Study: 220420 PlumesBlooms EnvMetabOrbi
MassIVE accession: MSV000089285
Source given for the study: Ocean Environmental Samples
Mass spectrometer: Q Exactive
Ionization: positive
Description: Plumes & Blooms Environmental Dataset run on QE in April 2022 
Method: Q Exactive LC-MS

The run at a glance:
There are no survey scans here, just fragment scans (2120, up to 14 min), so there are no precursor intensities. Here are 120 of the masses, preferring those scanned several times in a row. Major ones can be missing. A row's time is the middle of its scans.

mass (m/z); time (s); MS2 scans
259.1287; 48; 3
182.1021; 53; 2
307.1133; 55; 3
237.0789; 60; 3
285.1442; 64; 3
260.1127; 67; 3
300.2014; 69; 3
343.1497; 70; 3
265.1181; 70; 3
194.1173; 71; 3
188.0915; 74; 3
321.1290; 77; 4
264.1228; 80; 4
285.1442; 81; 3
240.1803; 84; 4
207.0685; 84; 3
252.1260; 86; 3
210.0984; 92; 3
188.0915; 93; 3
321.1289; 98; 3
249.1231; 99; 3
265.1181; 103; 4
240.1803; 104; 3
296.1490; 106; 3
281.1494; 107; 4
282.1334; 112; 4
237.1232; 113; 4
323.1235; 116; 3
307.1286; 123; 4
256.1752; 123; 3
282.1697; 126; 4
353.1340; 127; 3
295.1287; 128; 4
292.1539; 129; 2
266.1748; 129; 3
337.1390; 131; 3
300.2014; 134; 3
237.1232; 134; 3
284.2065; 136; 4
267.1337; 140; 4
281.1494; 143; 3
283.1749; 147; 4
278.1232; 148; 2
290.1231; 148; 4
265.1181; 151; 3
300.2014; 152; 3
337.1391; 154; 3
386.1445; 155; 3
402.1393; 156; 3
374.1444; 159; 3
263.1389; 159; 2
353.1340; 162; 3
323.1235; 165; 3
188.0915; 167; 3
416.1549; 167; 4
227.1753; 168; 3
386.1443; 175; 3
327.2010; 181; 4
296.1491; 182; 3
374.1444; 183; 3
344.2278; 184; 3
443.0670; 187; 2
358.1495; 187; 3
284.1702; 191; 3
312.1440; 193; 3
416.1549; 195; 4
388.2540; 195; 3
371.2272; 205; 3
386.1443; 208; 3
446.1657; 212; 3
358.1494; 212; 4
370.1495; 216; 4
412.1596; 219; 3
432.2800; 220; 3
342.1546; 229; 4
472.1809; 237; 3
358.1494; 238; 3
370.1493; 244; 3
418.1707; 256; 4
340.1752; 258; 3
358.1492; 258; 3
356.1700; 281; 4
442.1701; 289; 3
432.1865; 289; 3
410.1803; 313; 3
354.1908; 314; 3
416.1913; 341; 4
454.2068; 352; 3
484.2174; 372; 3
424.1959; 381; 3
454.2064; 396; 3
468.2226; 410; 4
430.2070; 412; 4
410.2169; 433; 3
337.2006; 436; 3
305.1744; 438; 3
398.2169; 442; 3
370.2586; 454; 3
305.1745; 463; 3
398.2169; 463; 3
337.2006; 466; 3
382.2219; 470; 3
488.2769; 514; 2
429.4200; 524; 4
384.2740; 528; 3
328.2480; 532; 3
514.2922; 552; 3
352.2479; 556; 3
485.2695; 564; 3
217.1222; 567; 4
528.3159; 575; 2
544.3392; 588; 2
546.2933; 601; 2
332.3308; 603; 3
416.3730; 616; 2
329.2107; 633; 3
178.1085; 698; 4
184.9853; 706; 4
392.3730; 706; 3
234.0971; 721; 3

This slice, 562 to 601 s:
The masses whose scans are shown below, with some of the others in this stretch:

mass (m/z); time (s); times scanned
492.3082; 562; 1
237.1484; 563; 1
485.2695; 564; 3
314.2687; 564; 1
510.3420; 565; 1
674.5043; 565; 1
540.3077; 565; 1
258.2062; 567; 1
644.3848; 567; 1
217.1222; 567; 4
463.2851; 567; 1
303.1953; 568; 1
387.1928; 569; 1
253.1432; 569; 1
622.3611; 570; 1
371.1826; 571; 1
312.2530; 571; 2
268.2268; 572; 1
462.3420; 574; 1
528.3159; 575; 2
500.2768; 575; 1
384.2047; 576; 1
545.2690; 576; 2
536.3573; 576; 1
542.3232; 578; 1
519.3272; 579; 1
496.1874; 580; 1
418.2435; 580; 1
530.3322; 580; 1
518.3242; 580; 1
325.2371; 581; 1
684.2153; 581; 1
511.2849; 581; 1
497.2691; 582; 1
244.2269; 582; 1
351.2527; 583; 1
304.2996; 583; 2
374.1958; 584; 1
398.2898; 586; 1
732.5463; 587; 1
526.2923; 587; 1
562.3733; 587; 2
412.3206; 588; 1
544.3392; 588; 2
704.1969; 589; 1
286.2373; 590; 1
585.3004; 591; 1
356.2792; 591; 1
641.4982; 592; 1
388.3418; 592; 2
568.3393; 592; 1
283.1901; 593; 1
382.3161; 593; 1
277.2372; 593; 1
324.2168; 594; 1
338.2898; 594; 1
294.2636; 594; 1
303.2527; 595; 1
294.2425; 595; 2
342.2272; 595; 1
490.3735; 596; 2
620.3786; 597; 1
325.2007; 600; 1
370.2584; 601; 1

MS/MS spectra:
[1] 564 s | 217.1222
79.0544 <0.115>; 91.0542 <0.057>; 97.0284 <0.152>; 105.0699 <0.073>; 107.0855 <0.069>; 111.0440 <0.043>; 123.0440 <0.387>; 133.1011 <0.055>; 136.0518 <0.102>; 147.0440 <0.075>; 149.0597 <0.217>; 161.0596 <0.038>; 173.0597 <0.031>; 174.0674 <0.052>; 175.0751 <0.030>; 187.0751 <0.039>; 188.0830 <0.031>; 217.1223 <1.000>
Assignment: Ion formula C14H17O2+; adduct and structure open.
Peaks:
79.0544 = C6H7+
91.0542 = C7H7+
97.0284 = C5H5O2+
105.0699 = C8H9+
107.0855 = C8H11+
111.0440 = C6H7O2+
123.0440 = C7H7O2+ (loss of C7H10)
133.1011 = C10H13+ (loss of C4H4O2)
136.0518 = C8H8O2+•
147.0440 = C9H7O2+ (loss of C5H10)
149.0597 = C9H9O2+ (loss of C5H8)
161.0596 = C10H9O2+ (loss of C4H8)
173.0597 = C11H9O2+ (loss of C3H8)
174.0674 = C11H10O2+•
175.0751 = C11H11O2+ (loss of C3H6)
187.0751 = C12H11O2+ (loss of C2H6)
217.1223 = C14H17O2+ precursor

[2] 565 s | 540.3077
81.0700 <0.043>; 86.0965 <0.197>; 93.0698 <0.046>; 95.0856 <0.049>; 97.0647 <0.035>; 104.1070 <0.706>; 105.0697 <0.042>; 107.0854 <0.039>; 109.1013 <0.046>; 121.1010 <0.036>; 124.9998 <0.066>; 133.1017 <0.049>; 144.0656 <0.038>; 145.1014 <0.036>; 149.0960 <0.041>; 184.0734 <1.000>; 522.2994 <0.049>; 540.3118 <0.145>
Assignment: Lipid: LPC 20:6 (C28H46NO7P, [M+H]+).
Peaks:
81.0700 = C6H9+
86.0965 = C5H12N+
93.0698 = C7H9+
95.0856 = C7H11+
104.1070 = C5H14NO+
105.0697 = C8H9+
109.1013 = C8H13+
124.9998 = C2H6O4P+
133.1017 = C10H13+
149.0960 = C10H13O+
184.0734 = C5H15NO4P+
540.3118 = C28H47NO7P+ precursor

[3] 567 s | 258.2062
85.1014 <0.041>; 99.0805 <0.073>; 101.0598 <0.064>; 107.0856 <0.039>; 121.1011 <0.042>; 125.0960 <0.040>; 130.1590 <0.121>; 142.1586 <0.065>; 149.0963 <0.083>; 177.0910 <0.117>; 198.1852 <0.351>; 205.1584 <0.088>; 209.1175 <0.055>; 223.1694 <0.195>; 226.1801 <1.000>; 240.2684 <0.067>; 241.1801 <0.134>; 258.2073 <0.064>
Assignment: Ion formula C14H28NO3+; adduct and structure open. This ion alone may not settle the call.
Peaks:
85.1014 = C6H13+
99.0805 = C6H11O+
101.0598 = C5H9O2+
121.1011 = C9H13+
125.0960 = C8H13O+
130.1590 = C8H20N+
142.1586 = C9H20N+
198.1852 = C12H24NO+ (loss of C2H4O2)
205.1584 = C14H21O+ (loss of 2 H2O + NH3)
223.1694 = C14H23O2+ (loss of H2O + NH3)
226.1801 = C13H24NO2+ (loss of CH4O)
241.1801 = C14H25O3+ (loss of NH3)
258.2073 = C14H28NO3+ precursor

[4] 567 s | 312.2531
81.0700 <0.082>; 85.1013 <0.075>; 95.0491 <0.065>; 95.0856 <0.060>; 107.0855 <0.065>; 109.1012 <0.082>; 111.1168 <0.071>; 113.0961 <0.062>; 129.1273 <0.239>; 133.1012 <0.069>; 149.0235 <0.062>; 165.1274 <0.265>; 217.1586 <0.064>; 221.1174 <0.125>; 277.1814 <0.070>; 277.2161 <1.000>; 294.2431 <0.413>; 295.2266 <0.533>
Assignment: Ion formula C18H34NO3+; adduct and structure open.
Peaks:
81.0700 = C6H9+
85.1013 = C6H13+
95.0491 = C6H7O+
95.0856 = C7H11+
107.0855 = C8H11+
109.1012 = C8H13+
111.1168 = C8H15+
113.0961 = C7H13O+
129.1273 = C8H17O+
133.1012 = C10H13+
165.1274 = C11H17O+
217.1586 = C15H21O+
277.2161 = C18H29O2+ (loss of H2O + NH3)
294.2431 = C18H32NO2+ (loss of H2O)
295.2266 = C18H31O3+ (loss of NH3)

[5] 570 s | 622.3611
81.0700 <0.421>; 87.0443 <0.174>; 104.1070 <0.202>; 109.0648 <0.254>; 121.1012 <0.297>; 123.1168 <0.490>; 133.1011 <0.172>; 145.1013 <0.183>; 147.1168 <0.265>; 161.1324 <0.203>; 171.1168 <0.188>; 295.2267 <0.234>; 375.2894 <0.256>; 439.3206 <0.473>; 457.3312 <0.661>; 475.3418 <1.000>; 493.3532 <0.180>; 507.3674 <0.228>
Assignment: Ion formula C30H56NO10S+; adduct and structure open.
Peaks:
81.0700 = C6H9+
87.0443 = C4H7O2+
109.0648 = C7H9O+
121.1012 = C9H13+
123.1168 = C9H15+
133.1011 = C10H13+
145.1013 = C11H13+
147.1168 = C11H15+
161.1324 = C12H17+
171.1168 = C13H15+
295.2267 = C18H31O3+
375.2894 = C24H39O3+
439.3206 = C29H43O3+
457.3312 = C29H45O4+
475.3418 = C29H47O5+
493.3532 = C29H49O6+

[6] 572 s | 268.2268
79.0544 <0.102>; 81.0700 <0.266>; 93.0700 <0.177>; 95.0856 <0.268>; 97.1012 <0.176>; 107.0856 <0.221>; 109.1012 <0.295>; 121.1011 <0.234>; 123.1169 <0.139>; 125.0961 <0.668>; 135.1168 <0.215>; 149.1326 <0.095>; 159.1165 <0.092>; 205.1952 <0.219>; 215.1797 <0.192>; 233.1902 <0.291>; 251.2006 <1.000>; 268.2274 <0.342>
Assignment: Ion formula C16H30NO2+; adduct and structure open.
Peaks:
79.0544 = C6H7+
81.0700 = C6H9+
93.0700 = C7H9+
95.0856 = C7H11+
97.1012 = C7H13+
107.0856 = C8H11+
109.1012 = C8H13+
121.1011 = C9H13+
123.1169 = C9H15+
125.0961 = C8H13O+
135.1168 = C10H15+
149.1326 = C11H17+
205.1952 = C15H25+ (loss of CH5NO2)
215.1797 = C16H23+ (loss of 2 H2O + NH3)
233.1902 = C16H25O+ (loss of H2O + NH3)
251.2006 = C16H27O2+ (loss of NH3)
268.2274 = C16H30NO2+ precursor

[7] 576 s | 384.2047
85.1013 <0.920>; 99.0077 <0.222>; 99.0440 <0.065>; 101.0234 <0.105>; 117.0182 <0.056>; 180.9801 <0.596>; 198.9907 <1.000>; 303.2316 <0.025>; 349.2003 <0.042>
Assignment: Likely formula C16H30O7S ([M+NH4]+, ion C16H34NO7S+). Class: Fatty Acyls.
Peaks:
85.1013 = C6H13+
99.0077 = C4H3O3+
99.0440 = C5H7O2+
101.0234 = C4H5O3+
117.0182 = C4H5O4+
180.9801 = C4H5O6S+
198.9907 = C4H7O7S+
Chance of each structure for C16H30O7S [M+NH4]+:
1,4-di(hexan-2-yloxy)-1,4-dioxobutane-2-sulfonic acid, CCCCC(C)OC(=O)CC(C(=O)OC(C)CCCC)S(=O)(=O)O (0.06)
CC(C)CC(C)OC(=O)CC(C(=O)OC(C)CC(C)C)S(=O)(=O)O (0.05)
1,4-bis(2-ethylbutoxy)-1,4-dioxobutane-2-sulfonic acid, CCC(CC)COC(=O)CC(C(=O)OCC(CC)CC)S(=O)(=O)O (0.04)
1,4-dihexoxy-1,4-dioxobutane-2-sulfonic acid, CCCCCCOC(=O)CC(C(=O)OCCCCCC)S(=O)(=O)O (0.03)
CC(OC(=O)CC(C(=O)OC(C)C(C)(C)C)S(=O)(=O)O)C(C)(C)C (0.03)
not listed (0.79)

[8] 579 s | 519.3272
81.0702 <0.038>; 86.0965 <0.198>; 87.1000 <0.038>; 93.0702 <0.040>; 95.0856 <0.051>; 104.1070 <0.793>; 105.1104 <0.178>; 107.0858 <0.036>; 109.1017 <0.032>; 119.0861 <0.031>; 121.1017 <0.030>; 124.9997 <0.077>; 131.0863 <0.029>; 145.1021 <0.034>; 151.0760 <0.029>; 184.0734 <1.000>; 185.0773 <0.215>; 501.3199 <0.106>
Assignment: Probably LPC 18:3, C26H48NO7P, as [M+H]+. What was isolated is the M+1 isotope of that ion.

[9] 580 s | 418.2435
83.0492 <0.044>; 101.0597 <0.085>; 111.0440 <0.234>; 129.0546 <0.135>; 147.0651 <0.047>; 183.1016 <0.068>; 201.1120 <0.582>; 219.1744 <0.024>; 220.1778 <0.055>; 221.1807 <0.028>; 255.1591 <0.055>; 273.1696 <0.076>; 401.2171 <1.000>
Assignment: Ion formula C20H36NO8+; adduct and structure open. Class: Carboxylic acids and derivatives.
Peaks:
83.0492 = C5H7O+
101.0597 = C5H9O2+
111.0440 = C6H7O2+
129.0546 = C6H9O3+
147.0651 = C6H11O4+
183.1016 = C10H15O3+
201.1120 = C10H17O4+
255.1591 = C14H23O4+
273.1696 = C14H25O5+
401.2171 = C20H33O8+ (loss of NH3)

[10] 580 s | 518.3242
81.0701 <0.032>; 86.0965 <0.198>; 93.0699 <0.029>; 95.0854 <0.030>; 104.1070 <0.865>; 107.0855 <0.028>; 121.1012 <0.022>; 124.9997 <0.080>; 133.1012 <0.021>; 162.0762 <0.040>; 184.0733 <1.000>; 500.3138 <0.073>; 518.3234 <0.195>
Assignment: Fragments are those of a lysophosphatidylcholine. Mass fits LPC 18:3, C26H48NO7P, as [M+H]+. Double-bond position and branching are not determined.
Peaks:
86.0965 = C5H12N+
104.1070 = C5H14NO+
124.9997 = C2H6O4P+
184.0733 = C5H15NO4P+
500.3138 = C26H47NO6P+ (loss of H2O)
518.3234 = C26H49NO7P+ precursor

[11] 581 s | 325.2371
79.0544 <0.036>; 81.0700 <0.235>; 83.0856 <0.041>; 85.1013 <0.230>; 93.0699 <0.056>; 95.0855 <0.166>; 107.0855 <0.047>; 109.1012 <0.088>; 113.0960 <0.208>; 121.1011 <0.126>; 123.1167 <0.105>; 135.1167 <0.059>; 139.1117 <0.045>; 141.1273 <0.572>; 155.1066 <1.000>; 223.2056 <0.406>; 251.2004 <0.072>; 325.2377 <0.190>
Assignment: Ion formula probably C19H33O4+.
Peaks:
81.0700 = C6H9+
83.0856 = C6H11+
85.1013 = C6H13+
93.0699 = C7H9+
95.0855 = C7H11+
107.0855 = C8H11+
109.1012 = C8H13+
113.0960 = C7H13O+
121.1011 = C9H13+
123.1167 = C9H15+
135.1167 = C10H15+
139.1117 = C9H15O+
141.1273 = C9H17O+
155.1066 = C9H15O2+
223.2056 = C15H27O+
251.2004 = C16H27O2+ (loss of C3H6O2)
325.2377 = C19H33O4+ precursor

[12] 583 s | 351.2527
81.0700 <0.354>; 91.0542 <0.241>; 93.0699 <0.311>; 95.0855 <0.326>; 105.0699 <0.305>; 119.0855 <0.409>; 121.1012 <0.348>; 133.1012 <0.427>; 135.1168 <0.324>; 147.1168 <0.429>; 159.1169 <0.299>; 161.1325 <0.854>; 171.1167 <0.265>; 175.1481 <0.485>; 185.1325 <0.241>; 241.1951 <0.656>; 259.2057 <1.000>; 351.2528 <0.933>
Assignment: Ion formula C21H35O4+; adduct and structure open.
Peaks:
81.0700 = C6H9+
91.0542 = C7H7+
93.0699 = C7H9+
95.0855 = C7H11+
105.0699 = C8H9+
119.0855 = C9H11+
121.1012 = C9H13+
133.1012 = C10H13+
135.1168 = C10H15+
147.1168 = C11H15+
159.1169 = C12H15+
161.1325 = C12H17+
171.1167 = C13H15+
175.1481 = C13H19+
185.1325 = C14H17+
241.1951 = C18H25+
259.2057 = C18H27O+ (loss of C3H8O3)
351.2528 = C21H35O4+ precursor

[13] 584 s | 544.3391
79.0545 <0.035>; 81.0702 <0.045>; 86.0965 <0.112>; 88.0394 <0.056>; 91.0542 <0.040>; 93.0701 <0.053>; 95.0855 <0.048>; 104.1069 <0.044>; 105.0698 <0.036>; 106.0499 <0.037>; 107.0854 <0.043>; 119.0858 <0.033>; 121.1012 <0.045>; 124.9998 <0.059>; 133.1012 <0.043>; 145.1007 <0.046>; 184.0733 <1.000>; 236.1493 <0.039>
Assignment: lysophosphatidylcholine; LPC 20:4; C28H50NO7P; [M+H]+.
Peaks:
81.0702 = C6H9+
86.0965 = C5H12N+
88.0394 = C3H6NO2+
93.0701 = C7H9+
95.0855 = C7H11+
104.1069 = C5H14NO+
107.0854 = C8H11+
121.1012 = C9H13+
124.9998 = C2H6O4P+
133.1012 = C10H13+
145.1007 = C11H13+
184.0733 = C5H15NO4P+

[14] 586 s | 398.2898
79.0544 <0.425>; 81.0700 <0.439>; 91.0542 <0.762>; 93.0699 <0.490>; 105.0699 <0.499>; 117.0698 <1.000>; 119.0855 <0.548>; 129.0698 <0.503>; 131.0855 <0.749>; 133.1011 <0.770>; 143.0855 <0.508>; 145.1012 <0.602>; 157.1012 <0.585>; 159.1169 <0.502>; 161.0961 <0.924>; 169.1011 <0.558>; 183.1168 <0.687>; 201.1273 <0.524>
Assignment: Ion formula C22H40NO5+; adduct and structure open.
Peaks:
79.0544 = C6H7+
81.0700 = C6H9+
91.0542 = C7H7+
93.0699 = C7H9+
105.0699 = C8H9+
117.0698 = C9H9+
119.0855 = C9H11+
129.0698 = C10H9+
131.0855 = C10H11+
133.1011 = C10H13+
143.0855 = C11H11+
145.1012 = C11H13+
157.1012 = C12H13+
159.1169 = C12H15+
161.0961 = C11H13O+
169.1011 = C13H13+
183.1168 = C14H15+
201.1273 = C14H17O+

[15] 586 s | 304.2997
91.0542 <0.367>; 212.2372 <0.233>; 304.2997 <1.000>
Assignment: Ion formula C21H38N+; adduct and structure open.
Peaks:
91.0542 = C7H7+
212.2372 = C14H30N+ (loss of C7H8)
304.2997 = C21H38N+ precursor

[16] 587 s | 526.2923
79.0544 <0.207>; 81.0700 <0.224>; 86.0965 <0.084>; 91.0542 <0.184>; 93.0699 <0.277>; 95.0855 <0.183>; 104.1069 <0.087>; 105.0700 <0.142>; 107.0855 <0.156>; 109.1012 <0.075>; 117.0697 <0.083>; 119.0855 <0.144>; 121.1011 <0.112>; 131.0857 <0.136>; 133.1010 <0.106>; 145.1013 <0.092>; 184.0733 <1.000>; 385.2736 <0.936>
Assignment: Ion formula C27H45NO7P+; adduct and structure open. Class: Glycerophospholipids.
Peaks:
79.0544 = C6H7+
81.0700 = C6H9+
86.0965 = C5H12N+
91.0542 = C7H7+
93.0699 = C7H9+
95.0855 = C7H11+
104.1069 = C5H14NO+
105.0700 = C8H9+
107.0855 = C8H11+
109.1012 = C8H13+
117.0697 = C9H9+
119.0855 = C9H11+
121.1011 = C9H13+
131.0857 = C10H11+
133.1010 = C10H13+
145.1013 = C11H13+
184.0733 = C5H15NO4P+
385.2736 = C25H37O3+

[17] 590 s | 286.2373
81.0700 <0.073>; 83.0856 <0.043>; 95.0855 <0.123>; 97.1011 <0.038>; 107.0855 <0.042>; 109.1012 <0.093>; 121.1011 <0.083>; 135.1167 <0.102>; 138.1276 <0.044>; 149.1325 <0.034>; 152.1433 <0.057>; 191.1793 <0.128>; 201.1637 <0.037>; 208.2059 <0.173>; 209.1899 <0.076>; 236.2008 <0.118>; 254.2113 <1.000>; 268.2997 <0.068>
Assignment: Ion formula C16H32NO3+; adduct and structure open.
Peaks:
81.0700 = C6H9+
83.0856 = C6H11+
95.0855 = C7H11+
107.0855 = C8H11+
109.1012 = C8H13+
121.1011 = C9H13+
135.1167 = C10H15+
138.1276 = C9H16N+
152.1433 = C10H18N+
191.1793 = C14H23+
208.2059 = C14H26N+ (loss of C2H6O3)
209.1899 = C14H25O+ (loss of C2H7NO2)
236.2008 = C15H26NO+
254.2113 = C15H28NO2+ (loss of CH4O)

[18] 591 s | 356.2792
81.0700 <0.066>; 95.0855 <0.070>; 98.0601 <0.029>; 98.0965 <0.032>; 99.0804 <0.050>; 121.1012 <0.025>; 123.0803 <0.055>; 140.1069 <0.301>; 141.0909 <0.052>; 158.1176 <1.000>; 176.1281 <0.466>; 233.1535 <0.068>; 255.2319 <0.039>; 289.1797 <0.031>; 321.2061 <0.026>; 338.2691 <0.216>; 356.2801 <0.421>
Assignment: Ion formula C20H38NO4+; adduct and structure open.
Peaks:
81.0700 = C6H9+
95.0855 = C7H11+
99.0804 = C6H11O+
123.0803 = C8H11O+
140.1069 = C8H14NO+
141.0909 = C8H13O2+
158.1176 = C8H16NO2+
176.1281 = C8H18NO3+
338.2691 = C20H36NO3+ (loss of H2O)
356.2801 = C20H38NO4+ precursor

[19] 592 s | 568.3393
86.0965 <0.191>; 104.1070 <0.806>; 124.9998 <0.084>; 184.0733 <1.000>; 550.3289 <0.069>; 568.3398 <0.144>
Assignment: LPC 22:6, C30H50NO7P, [M+H]+; lysophosphatidylcholine by its class-specific fragments.
Peaks:
86.0965 = C5H12N+
104.1070 = C5H14NO+
124.9998 = C2H6O4P+
184.0733 = C5H15NO4P+
550.3289 = C30H49NO6P+ (loss of H2O)
568.3398 = C30H51NO7P+ precursor

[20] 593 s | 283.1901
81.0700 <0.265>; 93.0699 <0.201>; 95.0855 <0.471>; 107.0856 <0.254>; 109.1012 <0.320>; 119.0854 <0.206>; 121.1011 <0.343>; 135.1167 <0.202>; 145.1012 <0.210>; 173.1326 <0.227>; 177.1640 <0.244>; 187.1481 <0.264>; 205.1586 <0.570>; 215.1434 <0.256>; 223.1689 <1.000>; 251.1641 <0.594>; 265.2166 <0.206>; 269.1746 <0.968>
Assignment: Likely formula C16H26O4 ([M+H]+, ion C16H27O4+).
Peaks:
81.0700 = C6H9+
93.0699 = C7H9+
95.0855 = C7H11+
107.0856 = C8H11+
109.1012 = C8H13+
119.0854 = C9H11+
121.1011 = C9H13+
135.1167 = C10H15+
145.1012 = C11H13+
173.1326 = C13H17+
177.1640 = C13H21+
187.1481 = C14H19+
205.1586 = C14H21O+ (loss of C2H6O3)
215.1434 = C15H19O+
223.1689 = C14H23O2+ (loss of C2H4O2)
251.1641 = C15H23O3+ (loss of CH4O)
269.1746 = C15H25O4+ (loss of CH2)

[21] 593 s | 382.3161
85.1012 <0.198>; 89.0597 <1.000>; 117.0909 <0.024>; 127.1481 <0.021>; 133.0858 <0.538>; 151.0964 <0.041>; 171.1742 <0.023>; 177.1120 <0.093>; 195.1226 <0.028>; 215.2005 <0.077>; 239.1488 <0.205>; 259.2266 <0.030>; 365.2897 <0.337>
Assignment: Likely formula C19H40O6 ([M+NH4]+, ion C19H44NO6+). Class: Organooxygen compounds.
Peaks:
85.1012 = C6H13+
89.0597 = C4H9O2+
133.0858 = C6H13O3+
151.0964 = C6H15O4+
177.1120 = C8H17O4+
239.1488 = C10H23O6+
365.2897 = C19H41O6+ (loss of NH3)

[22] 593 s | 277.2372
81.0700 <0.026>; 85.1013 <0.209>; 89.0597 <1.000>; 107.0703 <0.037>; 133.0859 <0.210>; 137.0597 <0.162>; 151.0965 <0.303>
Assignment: [M+H]+ of C15H32O4, probably 2-[2-(2-nonoxyethoxy)ethoxy]ethanol, CCCCCCCCCOCCOCCOCCO. Class: Organooxygen compounds.
Peaks:
85.1013 = C6H13+ (*CCCCCC)
151.0965 = C6H15O4+ (*OCCOCCOCCO)
Chance of each structure for C15H32O4 [M+H]+:
2-[2-(2-nonoxyethoxy)ethoxy]ethanol, CCCCCCCCCOCCOCCOCCO (0.73)
2-[2-[2-(2-methyloctoxy)ethoxy]ethoxy]ethanol, CCCCCCC(C)COCCOCCOCCO (0.03)
not listed (0.24)

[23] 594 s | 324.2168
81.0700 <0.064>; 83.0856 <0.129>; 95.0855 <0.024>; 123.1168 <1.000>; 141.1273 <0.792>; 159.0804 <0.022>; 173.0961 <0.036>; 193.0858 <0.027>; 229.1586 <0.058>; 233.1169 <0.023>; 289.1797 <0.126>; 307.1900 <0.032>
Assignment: Ion formula C18H30NO4+; adduct and structure open.
Peaks:
81.0700 = C6H9+
83.0856 = C6H11+
123.1168 = C9H15+
141.1273 = C9H17O+
229.1586 = C16H21O+
289.1797 = C18H25O3+ (loss of H2O + NH3)

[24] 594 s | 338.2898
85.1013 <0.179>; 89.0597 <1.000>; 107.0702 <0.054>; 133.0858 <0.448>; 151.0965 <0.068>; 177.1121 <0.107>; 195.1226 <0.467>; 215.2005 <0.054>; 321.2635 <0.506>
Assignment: Likely formula C17H36O5 ([M+NH4]+, ion C17H40NO5+).
Peaks:
85.1013 = C6H13+
107.0702 = C4H11O3+
151.0965 = C6H15O4+
195.1226 = C8H19O5+
321.2635 = C17H37O5+ (loss of NH3)
Chance of each structure for C17H36O5 [M+NH4]+:
2-[2-[2-(2-nonoxyethoxy)ethoxy]ethoxy]ethanol, CCCCCCCCCOCCOCCOCCOCCO (0.34)
2-[2-[2-[2-(7-methyloctoxy)ethoxy]ethoxy]ethoxy]ethanol, CC(C)CCCCCCOCCOCCOCCOCCO (0.06)
not listed (0.60)

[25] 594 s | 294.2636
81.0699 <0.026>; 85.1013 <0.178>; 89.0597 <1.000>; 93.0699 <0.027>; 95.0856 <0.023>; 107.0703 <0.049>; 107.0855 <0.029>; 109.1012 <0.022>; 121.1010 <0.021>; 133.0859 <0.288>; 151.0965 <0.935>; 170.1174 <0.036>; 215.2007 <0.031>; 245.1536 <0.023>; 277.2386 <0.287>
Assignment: Appears at about the same time as scan 22, and the two masses fit one molecule, C15H32O4, as [M+H]+ there and [M+NH4]+ here. The ion is then C15H36NO4+.
Peaks:
85.1013 = C6H13+
107.0703 = C4H11O3+
151.0965 = C6H15O4+
Chance of each structure for C15H32O4 [M+NH4]+:
2-[2-(2-nonoxyethoxy)ethoxy]ethanol, CCCCCCCCCOCCOCCOCCO (0.45)
2-[2-[2-(7-methyloctoxy)ethoxy]ethoxy]ethanol, CC(C)CCCCCCOCCOCCOCCO (0.04)
not listed (0.51)

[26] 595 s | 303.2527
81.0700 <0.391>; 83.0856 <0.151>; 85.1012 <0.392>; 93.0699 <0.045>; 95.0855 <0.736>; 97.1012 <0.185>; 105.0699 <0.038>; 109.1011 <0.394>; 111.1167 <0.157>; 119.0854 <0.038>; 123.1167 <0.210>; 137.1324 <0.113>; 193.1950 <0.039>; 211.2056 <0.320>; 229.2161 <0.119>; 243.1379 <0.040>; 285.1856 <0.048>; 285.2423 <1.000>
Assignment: Tentative: MG 14:0 (C17H34O4, [M+H]+). (monoacylglycerol).
Peaks:
81.0700 = C6H9+
83.0856 = C6H11+
85.1012 = C6H13+
95.0855 = C7H11+
97.1012 = C7H13+
109.1011 = C8H13+
111.1167 = C8H15+
123.1167 = C9H15+
137.1324 = C10H17+
193.1950 = C14H25+
211.2056 = C14H27O+ (loss of C3H8O3)
229.2161 = C14H29O2+ (loss of C3H6O2)
285.2423 = C17H33O3+ (loss of H2O)

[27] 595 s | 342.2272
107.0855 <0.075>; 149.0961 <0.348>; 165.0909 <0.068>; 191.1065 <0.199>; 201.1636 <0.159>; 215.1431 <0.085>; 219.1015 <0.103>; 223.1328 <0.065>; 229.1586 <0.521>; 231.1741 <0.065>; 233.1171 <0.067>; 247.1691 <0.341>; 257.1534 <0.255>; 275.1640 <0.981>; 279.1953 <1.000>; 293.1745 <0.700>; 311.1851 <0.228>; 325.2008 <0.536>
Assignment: Likely formula C18H28O5 ([M+NH4]+, ion C18H32NO5+).
Peaks:
107.0855 = C8H11+
149.0961 = C10H13O+
165.0909 = C10H13O2+
201.1636 = C15H21+
215.1431 = C15H19O+
223.1328 = C13H19O3+
229.1586 = C16H21O+
231.1741 = C16H23O+
247.1691 = C16H23O2+
257.1534 = C17H21O2+
275.1640 = C17H23O3+
279.1953 = C17H27O3+ (loss of CH5NO2)
293.1745 = C17H25O4+
311.1851 = C17H27O5+ (loss of CH5N)
325.2008 = C18H29O5+ (loss of NH3)

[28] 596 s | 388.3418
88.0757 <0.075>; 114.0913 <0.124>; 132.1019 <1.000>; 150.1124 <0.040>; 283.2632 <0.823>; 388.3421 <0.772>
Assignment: Ion formula C22H46NO4+; adduct and structure open. Class: Fatty Acyls.
Peaks:
88.0757 = C4H10NO+
114.0913 = C6H12NO+
132.1019 = C6H14NO2+
150.1124 = C6H16NO3+
283.2632 = C18H35O2+
388.3421 = C22H46NO4+ precursor

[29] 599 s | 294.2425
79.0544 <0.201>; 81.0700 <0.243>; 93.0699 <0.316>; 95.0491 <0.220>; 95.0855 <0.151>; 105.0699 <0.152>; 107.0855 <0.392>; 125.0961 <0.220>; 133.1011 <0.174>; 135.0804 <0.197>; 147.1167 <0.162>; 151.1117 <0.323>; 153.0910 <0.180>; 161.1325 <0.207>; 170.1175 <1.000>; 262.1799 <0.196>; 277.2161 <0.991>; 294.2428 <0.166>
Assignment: Ion formula C18H32NO2+; adduct and structure open.
Peaks:
79.0544 = C6H7+
81.0700 = C6H9+
93.0699 = C7H9+
95.0491 = C6H7O+
95.0855 = C7H11+
105.0699 = C8H9+
107.0855 = C8H11+
125.0961 = C8H13O+
133.1011 = C10H13+
135.0804 = C9H11O+
147.1167 = C11H15+
151.1117 = C10H15O+
153.0910 = C9H13O2+
161.1325 = C12H17+
170.1175 = C9H16NO2+
277.2161 = C18H29O2+ (loss of NH3)
294.2428 = C18H32NO2+ precursor

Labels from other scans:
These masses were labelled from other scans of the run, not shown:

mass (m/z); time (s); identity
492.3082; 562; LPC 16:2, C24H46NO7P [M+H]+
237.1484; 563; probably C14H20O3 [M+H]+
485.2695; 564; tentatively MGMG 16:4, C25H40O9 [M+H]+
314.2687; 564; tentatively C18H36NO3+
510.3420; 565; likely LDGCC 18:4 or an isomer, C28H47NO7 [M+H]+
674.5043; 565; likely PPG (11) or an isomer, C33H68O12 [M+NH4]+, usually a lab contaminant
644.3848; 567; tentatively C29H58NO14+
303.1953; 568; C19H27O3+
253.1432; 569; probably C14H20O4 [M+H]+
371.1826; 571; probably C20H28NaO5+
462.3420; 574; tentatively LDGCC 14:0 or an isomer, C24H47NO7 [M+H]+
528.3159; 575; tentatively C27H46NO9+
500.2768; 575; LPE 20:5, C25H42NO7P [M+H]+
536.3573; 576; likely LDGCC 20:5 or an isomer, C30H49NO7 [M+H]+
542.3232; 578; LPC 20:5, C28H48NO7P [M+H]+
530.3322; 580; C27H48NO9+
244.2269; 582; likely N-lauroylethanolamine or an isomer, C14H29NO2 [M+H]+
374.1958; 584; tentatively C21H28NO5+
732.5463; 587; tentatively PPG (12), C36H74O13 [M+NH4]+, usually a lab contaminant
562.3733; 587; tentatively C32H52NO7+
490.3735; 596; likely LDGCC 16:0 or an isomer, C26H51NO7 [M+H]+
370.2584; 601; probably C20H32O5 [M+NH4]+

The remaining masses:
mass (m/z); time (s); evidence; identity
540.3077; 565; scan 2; LPC 20:6, C28H46NO7P [M+H]+
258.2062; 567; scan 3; probably C14H28NO3+
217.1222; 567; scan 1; C14H17O2+
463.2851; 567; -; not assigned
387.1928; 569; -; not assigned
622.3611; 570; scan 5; C30H56NO10S+
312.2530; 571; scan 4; C18H34NO3+
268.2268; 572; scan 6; C16H30NO2+
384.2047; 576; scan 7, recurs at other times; probably C16H30O7S [M+NH4]+ (perhaps background, or a peak's tail)
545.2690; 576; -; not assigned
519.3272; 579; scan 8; perhaps an isotope peak of C26H49NO7P+
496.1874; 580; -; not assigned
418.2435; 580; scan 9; C20H36NO8+
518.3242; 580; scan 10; LPC 18:3, C26H48NO7P [M+H]+
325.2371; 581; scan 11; tentatively C19H33O4+
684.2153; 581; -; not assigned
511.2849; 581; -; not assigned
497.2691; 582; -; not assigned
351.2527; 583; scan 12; C21H35O4+
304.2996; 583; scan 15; C21H38N+
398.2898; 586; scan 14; C22H40NO5+
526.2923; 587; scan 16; C27H45NO7P+
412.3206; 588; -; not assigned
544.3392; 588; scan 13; LPC 20:4, C28H50NO7P [M+H]+
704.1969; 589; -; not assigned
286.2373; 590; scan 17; C16H32NO3+
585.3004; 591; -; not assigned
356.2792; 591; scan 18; C20H38NO4+
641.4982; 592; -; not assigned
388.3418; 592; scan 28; C22H46NO4+
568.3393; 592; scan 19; LPC 22:6, C30H50NO7P [M+H]+
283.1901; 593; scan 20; probably C16H26O4 [M+H]+
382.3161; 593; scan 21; probably C19H40O6 [M+NH4]+
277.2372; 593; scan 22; likely 2-[2-(2-nonoxyethoxy)ethoxy]ethanol, C15H32O4 [M+H]+, usually a lab contaminant
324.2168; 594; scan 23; C18H30NO4+
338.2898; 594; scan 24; probably C17H36O5 [M+NH4]+
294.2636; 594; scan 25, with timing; probably [M+NH4]+ of the molecule that gives 277.2372 (likely 2-[2-(2-nonoxyethoxy)ethoxy]ethanol), usually a lab contaminant
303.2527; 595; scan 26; tentatively MG 14:0 or an isomer, C17H34O4 [M+H]+
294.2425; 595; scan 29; C18H32NO2+
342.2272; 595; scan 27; probably C18H28O5 [M+NH4]+
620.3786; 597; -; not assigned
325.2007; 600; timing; probably [M+H]+ of the molecule that gives 342.2272 (C18H28O5)

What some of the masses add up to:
- At 593 s, 2 masses probably come from one molecule, likely 2-[2-(2-nonoxyethoxy)ethoxy]ethanol (C15H32O4), usually a lab contaminant: 277.2372 [M+H]+ and 294.2636 [M+NH4]+.
- At 595 s, 2 masses probably come from one molecule, C18H28O5: 342.2272 [M+NH4]+ and 325.2007 [M+H]+.